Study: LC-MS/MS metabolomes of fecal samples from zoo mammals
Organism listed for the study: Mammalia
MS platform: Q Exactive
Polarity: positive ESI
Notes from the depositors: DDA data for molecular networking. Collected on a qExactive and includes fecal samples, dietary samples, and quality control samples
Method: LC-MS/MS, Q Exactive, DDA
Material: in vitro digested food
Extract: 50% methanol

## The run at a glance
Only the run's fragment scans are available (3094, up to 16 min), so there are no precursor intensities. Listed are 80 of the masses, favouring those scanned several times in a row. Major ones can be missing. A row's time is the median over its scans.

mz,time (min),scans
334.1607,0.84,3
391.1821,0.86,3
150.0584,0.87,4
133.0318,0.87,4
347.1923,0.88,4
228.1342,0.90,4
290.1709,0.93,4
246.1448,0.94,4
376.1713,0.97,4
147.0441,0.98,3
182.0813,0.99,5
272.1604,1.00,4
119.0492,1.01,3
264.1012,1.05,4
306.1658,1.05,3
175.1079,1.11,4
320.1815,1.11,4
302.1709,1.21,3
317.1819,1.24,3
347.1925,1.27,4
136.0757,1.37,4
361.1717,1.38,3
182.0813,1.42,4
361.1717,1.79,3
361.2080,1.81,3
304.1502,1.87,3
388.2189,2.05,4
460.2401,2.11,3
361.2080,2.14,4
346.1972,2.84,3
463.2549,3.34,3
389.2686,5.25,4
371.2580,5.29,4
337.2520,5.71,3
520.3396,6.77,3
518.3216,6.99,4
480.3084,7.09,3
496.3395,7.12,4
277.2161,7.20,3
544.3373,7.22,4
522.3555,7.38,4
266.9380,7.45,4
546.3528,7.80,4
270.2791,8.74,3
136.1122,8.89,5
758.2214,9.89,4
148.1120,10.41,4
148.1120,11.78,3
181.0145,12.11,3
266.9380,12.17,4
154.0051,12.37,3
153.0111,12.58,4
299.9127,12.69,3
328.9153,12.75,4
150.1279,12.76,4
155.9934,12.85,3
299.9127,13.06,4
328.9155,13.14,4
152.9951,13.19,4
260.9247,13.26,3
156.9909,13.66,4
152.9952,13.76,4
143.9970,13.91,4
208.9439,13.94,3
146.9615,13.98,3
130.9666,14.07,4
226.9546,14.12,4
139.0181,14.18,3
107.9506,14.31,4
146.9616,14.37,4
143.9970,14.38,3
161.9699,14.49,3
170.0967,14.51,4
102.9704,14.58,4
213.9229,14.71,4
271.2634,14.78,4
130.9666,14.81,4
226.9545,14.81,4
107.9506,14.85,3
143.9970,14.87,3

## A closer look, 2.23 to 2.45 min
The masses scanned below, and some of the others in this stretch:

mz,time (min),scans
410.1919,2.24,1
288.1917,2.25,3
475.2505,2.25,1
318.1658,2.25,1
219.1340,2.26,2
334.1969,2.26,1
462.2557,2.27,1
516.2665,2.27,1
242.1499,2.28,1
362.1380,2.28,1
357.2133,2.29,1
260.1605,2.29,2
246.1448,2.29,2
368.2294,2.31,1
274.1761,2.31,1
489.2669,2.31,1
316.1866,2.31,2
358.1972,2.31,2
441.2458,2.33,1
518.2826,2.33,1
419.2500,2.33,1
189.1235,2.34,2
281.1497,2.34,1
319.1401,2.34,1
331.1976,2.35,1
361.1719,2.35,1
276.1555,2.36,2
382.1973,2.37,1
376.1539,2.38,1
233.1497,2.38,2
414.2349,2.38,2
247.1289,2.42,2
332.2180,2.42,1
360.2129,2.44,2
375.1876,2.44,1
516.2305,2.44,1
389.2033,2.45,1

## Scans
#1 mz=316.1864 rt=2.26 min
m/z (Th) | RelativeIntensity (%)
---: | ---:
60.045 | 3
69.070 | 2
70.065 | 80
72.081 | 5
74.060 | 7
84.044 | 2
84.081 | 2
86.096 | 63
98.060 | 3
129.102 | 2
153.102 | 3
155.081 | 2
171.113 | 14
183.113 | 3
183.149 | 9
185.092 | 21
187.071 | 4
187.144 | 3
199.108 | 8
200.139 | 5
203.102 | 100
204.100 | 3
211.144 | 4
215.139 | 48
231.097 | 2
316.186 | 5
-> [M+H]+ of C14H25N3O5; a weak lead is Ile-Pro-Ser, CCC(C)C(N)C(=O)N1CCCC1C(=O)NC(CO)C(=O)O or something close to it.
Annotated peaks: m/z 316.186 precursor; m/z 215.139 C10H19N2O3+; m/z 211.144 C11H19N2O2+; m/z 203.102 C8H15N2O4+; m/z 200.139 C9H18N3O2+; m/z 199.108 C9H15N2O3+; m/z 185.092 C8H13N2O3+; m/z 183.149 C10H19N2O+; m/z 171.113 C8H15N2O2+; m/z 86.096 C5H12N+; m/z 74.060 C3H8NO+; m/z 72.081 C4H10N+; m/z 70.065 C4H8N+

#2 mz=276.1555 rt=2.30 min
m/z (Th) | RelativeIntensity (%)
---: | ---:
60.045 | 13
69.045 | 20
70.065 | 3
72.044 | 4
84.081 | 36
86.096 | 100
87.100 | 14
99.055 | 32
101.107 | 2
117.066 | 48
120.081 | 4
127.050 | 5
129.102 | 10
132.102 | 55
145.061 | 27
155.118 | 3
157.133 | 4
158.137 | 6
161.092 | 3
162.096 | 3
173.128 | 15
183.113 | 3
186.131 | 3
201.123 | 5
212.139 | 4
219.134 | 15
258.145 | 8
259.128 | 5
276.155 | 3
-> C11H22N3O5+; most likely C11H21N3O5 as [M+H]+. No structure assigned.
Annotated peaks: m/z 276.155 precursor; m/z 258.145 C11H20N3O4+ (loss of H2O); m/z 219.134 C9H19N2O4+ (loss of C2H3NO); m/z 212.139 C10H18N3O2+ (loss of CH2O2 + H2O); m/z 201.123 C9H17N2O3+ (loss of C2H5NO2); m/z 173.128 C8H17N2O2+; m/z 157.133 C8H17N2O+; m/z 145.061 C5H9N2O3+; m/z 132.102 C6H14NO2+; m/z 129.102 C6H13N2O+; m/z 127.050 C5H7N2O2+; m/z 117.066 C4H9N2O2+; m/z 99.055 C4H7N2O+; m/z 86.096 C5H12N+; m/z 84.081 C5H10N+; m/z 72.044 C3H6NO+; m/z 69.045 C3H5N2+; m/z 60.045 C2H6NO+
Ranked candidates for C11H21N3O5 [M+H]+: Gly-Ser-Leu, CC(C)CC(NC(=O)C(CO)NC(=O)CN)C(=O)O, p=41%; Gly-Ser-Ile, CCC(C)C(NC(=O)C(CO)NC(=O)CN)C(=O)O, p=6%; not listed, p=53%

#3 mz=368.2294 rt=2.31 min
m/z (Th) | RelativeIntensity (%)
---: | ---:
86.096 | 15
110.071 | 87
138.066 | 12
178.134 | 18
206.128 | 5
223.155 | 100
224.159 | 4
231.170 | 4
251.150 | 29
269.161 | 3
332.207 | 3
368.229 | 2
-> [M+H]+ of C17H29N5O4; a weak lead is CC(C)CC(NC(=O)C(N)Cc1cnc[nH]1)C(=O)NC(C(=O)O)C(C)C or something close to it.
Annotated peaks: m/z 368.229 precursor; m/z 251.150 C12H19N4O2+; m/z 223.155 C11H19N4O+; m/z 206.128 C11H16N3O+; m/z 178.134 C10H16N3+; m/z 138.066 C6H8N3O+; m/z 110.071 C5H8N3+; m/z 86.096 C5H12N+
Ranked candidates for C17H29N5O4 [M+H]+: CC(C)CC(NC(=O)C(N)Cc1cnc[nH]1)C(=O)NC(C(=O)O)C(C)C, p=7%; CCC(C)C(NC(=O)C(N)Cc1cnc[nH]1)C(=O)NC(C(=O)O)C(C)C, p=3%; not listed, p=90%

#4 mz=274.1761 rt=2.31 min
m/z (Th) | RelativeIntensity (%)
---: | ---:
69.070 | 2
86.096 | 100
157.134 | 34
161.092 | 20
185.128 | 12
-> C12H24N3O4+; most likely C12H23N3O4 as [M+H]+. No structure assigned. Class: Polypeptides.
Annotated peaks: m/z 185.128 C9H17N2O2+ (loss of C3H7NO2); m/z 161.092 C6H13N2O3+; m/z 157.134 C8H17N2O+; m/z 86.096 C5H12N+
Ranked candidates for C12H23N3O4 [M+H]+: Ile-Ala-Ala, CCC(C)C(N)C(=O)NC(C)C(=O)NC(C)C(=O)O, p=13%; Leu-Ala-Ala, CC(C)CC(N)C(=O)NC(C)C(=O)NC(C)C(=O)O, p=7%; Ala-Ile-Ala, CCC(C)C(NC(=O)C(C)N)C(=O)NC(C)C(=O)O, p=5%; Ala-Leu-Ala, CC(C)CC(NC(=O)C(C)N)C(=O)NC(C)C(=O)O, p=3%; not listed, p=72%

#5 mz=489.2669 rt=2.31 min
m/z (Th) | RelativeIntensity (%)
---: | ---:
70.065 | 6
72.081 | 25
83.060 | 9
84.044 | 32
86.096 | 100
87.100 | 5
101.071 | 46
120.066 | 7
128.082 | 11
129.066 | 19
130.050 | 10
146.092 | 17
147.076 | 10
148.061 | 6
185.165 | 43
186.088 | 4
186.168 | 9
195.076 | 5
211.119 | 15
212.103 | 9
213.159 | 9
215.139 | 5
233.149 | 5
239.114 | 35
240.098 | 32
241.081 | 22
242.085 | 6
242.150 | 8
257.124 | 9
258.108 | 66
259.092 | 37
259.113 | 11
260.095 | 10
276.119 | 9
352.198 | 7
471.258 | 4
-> Best ion formula, uncertain: C20H37N6O8+.
Annotated peaks: m/z 352.198 C16H26N5O4+; m/z 276.119 C10H18N3O6+; m/z 259.092 C10H15N2O6+; m/z 258.108 C10H16N3O5+; m/z 257.124 C10H17N4O4+; m/z 242.150 C11H20N3O3+; m/z 241.081 C10H13N2O5+; m/z 240.098 C10H14N3O4+; m/z 239.114 C10H15N4O3+; m/z 233.149 C10H21N2O4+; m/z 215.139 C10H19N2O3+; m/z 213.159 C11H21N2O2+; m/z 212.103 C9H14N3O3+; m/z 211.119 C9H15N4O2+; m/z 195.076 C9H11N2O3+; m/z 186.088 C7H12N3O3+; m/z 185.165 C10H21N2O+; m/z 148.061 C5H10NO4+; m/z 147.076 C5H11N2O3+; m/z 146.092 C5H12N3O2+; m/z 130.050 C5H8NO3+; m/z 129.066 C5H9N2O2+; m/z 128.082 C5H10N3O+; m/z 120.066 C4H10NO3+; m/z 101.071 C4H9N2O+; m/z 86.096 C5H12N+; m/z 84.044 C4H6NO+; m/z 83.060 C4H7N2+; m/z 72.081 C4H10N+; m/z 70.065 C4H8N+

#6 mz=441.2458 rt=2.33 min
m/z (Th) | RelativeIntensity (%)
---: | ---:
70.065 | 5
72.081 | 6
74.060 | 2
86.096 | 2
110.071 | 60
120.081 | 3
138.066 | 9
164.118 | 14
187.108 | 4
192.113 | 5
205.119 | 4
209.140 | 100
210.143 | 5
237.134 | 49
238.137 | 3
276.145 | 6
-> C19H33N6O6+; most likely C19H32N6O6 as [M+H]+. No structure assigned. Class: Polypeptides.
Annotated peaks: m/z 276.145 C13H18N5O2+; m/z 237.134 C11H17N4O2+; m/z 209.140 C10H17N4O+; m/z 192.113 C10H14N3O+; m/z 187.108 C8H15N2O3+; m/z 164.118 C9H14N3+; m/z 138.066 C6H8N3O+; m/z 110.071 C5H8N3+; m/z 72.081 C4H10N+; m/z 70.065 C4H8N+

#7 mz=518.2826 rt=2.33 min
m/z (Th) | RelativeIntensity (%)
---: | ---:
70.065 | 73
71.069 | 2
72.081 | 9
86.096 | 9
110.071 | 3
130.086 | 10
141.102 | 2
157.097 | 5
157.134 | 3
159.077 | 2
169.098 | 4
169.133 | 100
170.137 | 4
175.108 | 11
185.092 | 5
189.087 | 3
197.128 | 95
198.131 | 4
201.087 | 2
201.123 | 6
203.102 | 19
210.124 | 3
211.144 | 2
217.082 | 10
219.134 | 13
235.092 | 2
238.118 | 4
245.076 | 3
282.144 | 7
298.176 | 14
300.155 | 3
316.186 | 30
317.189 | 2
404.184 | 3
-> Best ion formula, uncertain: C22H40N5O9+. This spectrum alone may not be enough to confirm it.
Annotated peaks: m/z 316.186 C14H26N3O5+; m/z 298.176 C14H24N3O4+; m/z 282.144 C13H20N3O4+; m/z 238.118 C11H16N3O3+; m/z 219.134 C9H19N2O4+; m/z 217.082 C8H13N2O5+; m/z 203.102 C8H15N2O4+; m/z 201.123 C9H17N2O3+; m/z 197.128 C10H17N2O2+; m/z 185.092 C8H13N2O3+; m/z 175.108 C7H15N2O3+; m/z 169.133 C9H17N2O+; m/z 157.097 C7H13N2O2+; m/z 130.086 C6H12NO2+; m/z 86.096 C5H12N+; m/z 72.081 C4H10N+; m/z 70.065 C4H8N+

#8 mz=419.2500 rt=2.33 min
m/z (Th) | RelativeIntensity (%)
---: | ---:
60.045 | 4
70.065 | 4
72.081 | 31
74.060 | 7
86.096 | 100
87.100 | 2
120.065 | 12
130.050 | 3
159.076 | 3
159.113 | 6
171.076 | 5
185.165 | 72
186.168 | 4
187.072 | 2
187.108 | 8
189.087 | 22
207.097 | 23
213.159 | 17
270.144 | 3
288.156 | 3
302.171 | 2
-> C18H35N4O7+; most likely C18H34N4O7 as [M+H]+. No structure assigned. Class: Polypeptides.
Annotated peaks: m/z 213.159 C11H21N2O2+; m/z 207.097 C7H15N2O5+; m/z 189.087 C7H13N2O4+; m/z 187.108 C8H15N2O3+; m/z 185.165 C10H21N2O+; m/z 171.076 C7H11N2O3+; m/z 159.113 C7H15N2O2+; m/z 120.065 C4H10NO3+; m/z 86.096 C5H12N+; m/z 74.060 C3H8NO+; m/z 72.081 C4H10N+; m/z 60.045 C2H6NO+

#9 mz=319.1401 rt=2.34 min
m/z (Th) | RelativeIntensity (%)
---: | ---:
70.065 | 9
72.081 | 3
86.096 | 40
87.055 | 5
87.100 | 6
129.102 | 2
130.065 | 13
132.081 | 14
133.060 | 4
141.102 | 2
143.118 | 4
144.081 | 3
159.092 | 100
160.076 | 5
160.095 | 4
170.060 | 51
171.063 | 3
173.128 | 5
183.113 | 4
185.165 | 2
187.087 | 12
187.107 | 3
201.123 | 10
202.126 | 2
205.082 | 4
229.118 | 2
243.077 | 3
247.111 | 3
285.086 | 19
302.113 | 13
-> [M+H]+ of C15H18N4O4; a weak lead is Trp-Asn, NC(=O)CC(NC(=O)C(N)Cc1c[nH]c2ccccc12)C(=O)O or something close to it.
Annotated peaks: m/z 302.113 C15H16N3O4+ (loss of NH3); m/z 187.087 C11H11N2O+; m/z 183.113 C9H15N2O2+; m/z 170.060 C11H8NO+; m/z 160.076 C10H10NO+; m/z 159.092 C10H11N2+; m/z 133.060 C4H9N2O3+; m/z 132.081 C9H10N+; m/z 130.065 C9H8N+; m/z 87.055 C3H7N2O+; m/z 86.096 C5H12N+; m/z 70.065 C4H8N+

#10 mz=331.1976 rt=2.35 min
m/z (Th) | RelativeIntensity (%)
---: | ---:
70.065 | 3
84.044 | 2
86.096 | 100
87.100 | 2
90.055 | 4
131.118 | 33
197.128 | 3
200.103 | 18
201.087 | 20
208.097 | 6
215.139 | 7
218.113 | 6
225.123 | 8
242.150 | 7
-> C14H27N4O5+; most likely C14H26N4O5 as [M+H]+. No structure assigned.
Annotated peaks: m/z 242.150 C11H20N3O3+ (loss of C3H7NO2); m/z 225.123 C11H17N2O3+; m/z 218.113 C8H16N3O4+; m/z 215.139 C10H19N2O3+; m/z 208.097 C11H14NO3+; m/z 201.087 C8H13N2O4+; m/z 200.103 C8H14N3O3+; m/z 131.118 C6H15N2O+; m/z 90.055 C3H8NO2+; m/z 86.096 C5H12N+
Ranked candidates for C14H26N4O5 [M+H]+: Leu-Gln-Ala, CC(C)CC(N)C(=O)NC(CCC(N)=O)C(=O)NC(C)C(=O)O, p=17%; Ile-Gln-Ala, CCC(C)C(N)C(=O)NC(CCC(N)=O)C(=O)NC(C)C(=O)O, p=13%; not listed, p=70%

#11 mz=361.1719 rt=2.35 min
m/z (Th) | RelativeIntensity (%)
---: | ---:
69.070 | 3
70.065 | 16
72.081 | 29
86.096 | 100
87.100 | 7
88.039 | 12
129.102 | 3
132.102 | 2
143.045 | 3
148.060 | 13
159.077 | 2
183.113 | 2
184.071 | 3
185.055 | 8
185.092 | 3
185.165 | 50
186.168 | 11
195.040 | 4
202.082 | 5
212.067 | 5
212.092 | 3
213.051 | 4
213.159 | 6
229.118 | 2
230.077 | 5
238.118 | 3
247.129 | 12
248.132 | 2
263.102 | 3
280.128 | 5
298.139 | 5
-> [M+H]+ of C14H24N4O7; a weak lead is Asn-Asp-Ile, CCC(C)C(NC(=O)C(CC(=O)O)NC(=O)C(N)CC(N)=O)C(=O)O or something close to it. Class: Polypeptides.
Annotated peaks: m/z 298.139 C13H20N3O5+ (loss of CH5NO2); m/z 280.128 C13H18N3O4+; m/z 247.129 C10H19N2O5+; m/z 230.077 C8H12N3O5+; m/z 213.159 C11H21N2O2+; m/z 212.067 C8H10N3O4+; m/z 202.082 C7H12N3O4+; m/z 185.165 C10H21N2O+; m/z 185.055 C7H9N2O4+; m/z 148.060 C5H10NO4+; m/z 88.039 C3H6NO2+; m/z 86.096 C5H12N+; m/z 72.081 C4H10N+; m/z 70.065 C4H8N+
Ranked candidates for C14H24N4O7 [M+H]+: Asn-Asp-Ile, CCC(C)C(NC(=O)C(CC(=O)O)NC(=O)C(N)CC(N)=O)C(=O)O, p=31%; Asn-Asp-Leu, CC(C)CC(NC(=O)C(CC(=O)O)NC(=O)C(N)CC(N)=O)C(=O)O, p=6%; not listed, p=63%

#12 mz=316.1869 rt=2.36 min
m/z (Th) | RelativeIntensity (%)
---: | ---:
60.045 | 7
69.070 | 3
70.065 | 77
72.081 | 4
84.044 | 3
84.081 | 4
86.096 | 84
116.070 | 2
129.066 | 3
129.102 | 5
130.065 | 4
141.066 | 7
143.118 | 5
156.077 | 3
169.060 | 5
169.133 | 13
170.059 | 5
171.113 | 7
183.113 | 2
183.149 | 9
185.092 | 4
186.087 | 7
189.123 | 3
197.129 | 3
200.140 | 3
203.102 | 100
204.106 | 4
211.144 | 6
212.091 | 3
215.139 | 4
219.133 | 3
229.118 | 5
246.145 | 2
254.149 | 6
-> [M+H]+ of C14H25N3O5; a weak lead is Ile-Pro-Ser, CCC(C)C(N)C(=O)N1CCCC1C(=O)NC(CO)C(=O)O or something close to it. Class: Polypeptides.
Annotated peaks: m/z 254.149 C12H20N3O3+ (loss of C2H6O2); m/z 229.118 C10H17N2O4+ (loss of C4H9NO); m/z 211.144 C11H19N2O2+; m/z 203.102 C8H15N2O4+; m/z 186.087 C7H12N3O3+; m/z 183.149 C10H19N2O+; m/z 171.113 C8H15N2O2+; m/z 170.059 C11H8NO+; m/z 169.133 C9H17N2O+; m/z 169.060 C7H9N2O3+; m/z 143.118 C7H15N2O+; m/z 141.066 C6H9N2O2+; m/z 129.102 C6H13N2O+; m/z 86.096 C5H12N+; m/z 72.081 C4H10N+; m/z 70.065 C4H8N+; m/z 60.045 C2H6NO+

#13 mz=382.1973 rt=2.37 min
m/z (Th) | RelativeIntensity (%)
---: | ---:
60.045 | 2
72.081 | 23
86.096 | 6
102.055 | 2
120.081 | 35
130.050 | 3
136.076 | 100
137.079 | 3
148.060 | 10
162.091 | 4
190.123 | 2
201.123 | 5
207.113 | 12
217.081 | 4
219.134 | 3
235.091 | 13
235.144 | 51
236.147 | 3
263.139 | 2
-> C18H28N3O6+; most likely C18H27N3O6 as [M+H]+. No structure assigned.
Annotated peaks: m/z 235.144 C13H19N2O2+; m/z 207.113 C11H15N2O2+; m/z 201.123 C9H17N2O3+; m/z 162.091 C10H12NO+; m/z 148.060 C5H10NO4+; m/z 136.076 C8H10NO+; m/z 120.081 C8H10N+; m/z 86.096 C5H12N+; m/z 72.081 C4H10N+
Ranked candidates for C18H27N3O6 [M+H]+: Tyr-Val-Thr, CC(C)C(NC(=O)C(N)Cc1ccc(O)cc1)C(=O)NC(C(=O)O)C(C)O, p=48%; not listed, p=52%

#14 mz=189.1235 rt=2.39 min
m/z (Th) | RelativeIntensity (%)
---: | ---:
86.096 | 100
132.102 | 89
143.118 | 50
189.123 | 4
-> Composition C8H17N2O3+; not identified further.
Annotated peaks: m/z 189.123 precursor; m/z 143.118 C7H15N2O+ (loss of CH2O2); m/z 132.102 C6H14NO2+ (loss of C2H3NO); m/z 86.096 C5H12N+

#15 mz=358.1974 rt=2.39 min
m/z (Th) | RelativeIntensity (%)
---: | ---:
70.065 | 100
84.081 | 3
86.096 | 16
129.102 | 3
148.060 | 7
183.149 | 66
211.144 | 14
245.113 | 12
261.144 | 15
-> [M+H]+ of C16H27N3O6; a weak lead is Ile-Pro-Glu, CCC(C)C(N)C(=O)N1CCCC1C(=O)NC(CCC(=O)O)C(=O)O or something close to it.
Annotated peaks: m/z 261.144 C11H21N2O5+ (loss of C5H7NO); m/z 245.113 C10H17N2O5+; m/z 211.144 C11H19N2O2+; m/z 183.149 C10H19N2O+; m/z 148.060 C5H10NO4+; m/z 86.096 C5H12N+; m/z 70.065 C4H8N+
Ranked candidates for C16H27N3O6 [M+H]+: Ile-Pro-Glu, CCC(C)C(N)C(=O)N1CCCC1C(=O)NC(CCC(=O)O)C(=O)O, p=13%; Leu-Pro-Glu, CC(C)CC(N)C(=O)N1CCCC1C(=O)NC(CCC(=O)O)C(=O)O, p=10%; not listed, p=77%

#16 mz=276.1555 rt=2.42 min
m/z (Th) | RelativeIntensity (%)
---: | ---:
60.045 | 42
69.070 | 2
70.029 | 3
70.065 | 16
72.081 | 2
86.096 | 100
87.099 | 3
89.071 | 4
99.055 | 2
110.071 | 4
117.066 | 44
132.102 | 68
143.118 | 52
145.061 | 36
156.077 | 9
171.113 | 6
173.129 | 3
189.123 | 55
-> Composition C11H22N3O5+; not identified further. May be an in-source fragment.
Annotated peaks: m/z 189.123 C8H17N2O3+ (loss of C3H5NO2); m/z 171.113 C8H15N2O2+; m/z 156.077 C6H10N3O2+; m/z 145.061 C5H9N2O3+; m/z 143.118 C7H15N2O+; m/z 132.102 C6H14NO2+; m/z 117.066 C4H9N2O2+; m/z 89.071 C3H9N2O+; m/z 86.096 C5H12N+; m/z 70.065 C4H8N+; m/z 60.045 C2H6NO+

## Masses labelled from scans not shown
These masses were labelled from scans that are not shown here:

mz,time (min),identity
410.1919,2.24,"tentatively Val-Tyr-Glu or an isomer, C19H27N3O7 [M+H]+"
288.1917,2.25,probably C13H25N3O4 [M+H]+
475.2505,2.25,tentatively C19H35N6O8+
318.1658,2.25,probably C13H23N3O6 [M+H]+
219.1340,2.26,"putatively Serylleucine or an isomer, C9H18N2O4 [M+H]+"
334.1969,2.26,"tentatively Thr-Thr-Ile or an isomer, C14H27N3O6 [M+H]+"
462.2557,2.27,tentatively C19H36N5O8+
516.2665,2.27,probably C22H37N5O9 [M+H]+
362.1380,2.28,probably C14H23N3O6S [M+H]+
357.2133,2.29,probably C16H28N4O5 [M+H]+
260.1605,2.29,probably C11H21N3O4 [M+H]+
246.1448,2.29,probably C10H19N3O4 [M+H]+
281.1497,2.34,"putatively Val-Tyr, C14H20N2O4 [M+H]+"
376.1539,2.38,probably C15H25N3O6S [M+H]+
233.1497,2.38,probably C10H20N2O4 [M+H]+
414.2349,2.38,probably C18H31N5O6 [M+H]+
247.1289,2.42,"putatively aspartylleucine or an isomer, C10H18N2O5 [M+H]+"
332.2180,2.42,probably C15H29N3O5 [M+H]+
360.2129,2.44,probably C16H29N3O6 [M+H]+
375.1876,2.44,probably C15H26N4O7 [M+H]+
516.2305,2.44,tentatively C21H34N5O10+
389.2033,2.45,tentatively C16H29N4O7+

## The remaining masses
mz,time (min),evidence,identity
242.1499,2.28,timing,probably [M+H-H2O]+ of the molecule that gives 260.1605 (C11H21N3O4)
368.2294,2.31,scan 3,"tentatively CC(C)CC(NC(=O)C(N)Cc1cnc[nH]1)C(=O)NC(C(=O)O)C(C)C or an isomer, C17H29N5O4 [M+H]+"
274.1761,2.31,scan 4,probably C12H23N3O4 [M+H]+
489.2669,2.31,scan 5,tentatively C20H37N6O8+
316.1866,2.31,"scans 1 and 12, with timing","tentatively Ile-Pro-Ser or an isomer, C14H25N3O5 [M+H]+, though it may just be [M+H-H2O]+ of the molecule that gives 334.1969 (tentatively Thr-Thr-Ile or an isomer)"
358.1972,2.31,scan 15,"tentatively Ile-Pro-Glu or an isomer, C16H27N3O6 [M+H]+"
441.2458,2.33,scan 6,probably C19H32N6O6 [M+H]+
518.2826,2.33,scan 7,tentatively C22H40N5O9+
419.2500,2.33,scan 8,probably C18H34N4O7 [M+H]+
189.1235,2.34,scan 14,C8H17N2O3+
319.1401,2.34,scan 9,"tentatively Trp-Asn or an isomer, C15H18N4O4 [M+H]+"
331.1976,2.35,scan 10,probably C14H26N4O5 [M+H]+
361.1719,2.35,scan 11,"tentatively Asn-Asp-Ile or an isomer, C14H24N4O7 [M+H]+"
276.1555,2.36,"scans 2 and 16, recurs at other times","probably C11H21N3O5 [M+H]+ (perhaps background, or a peak's tail)"
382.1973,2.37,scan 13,probably C18H27N3O6 [M+H]+

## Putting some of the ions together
- At 2.29 min, 2 masses probably come from one molecule, C11H21N3O4: 260.1605 [M+H]+ and 242.1499 [M+H-H2O]+.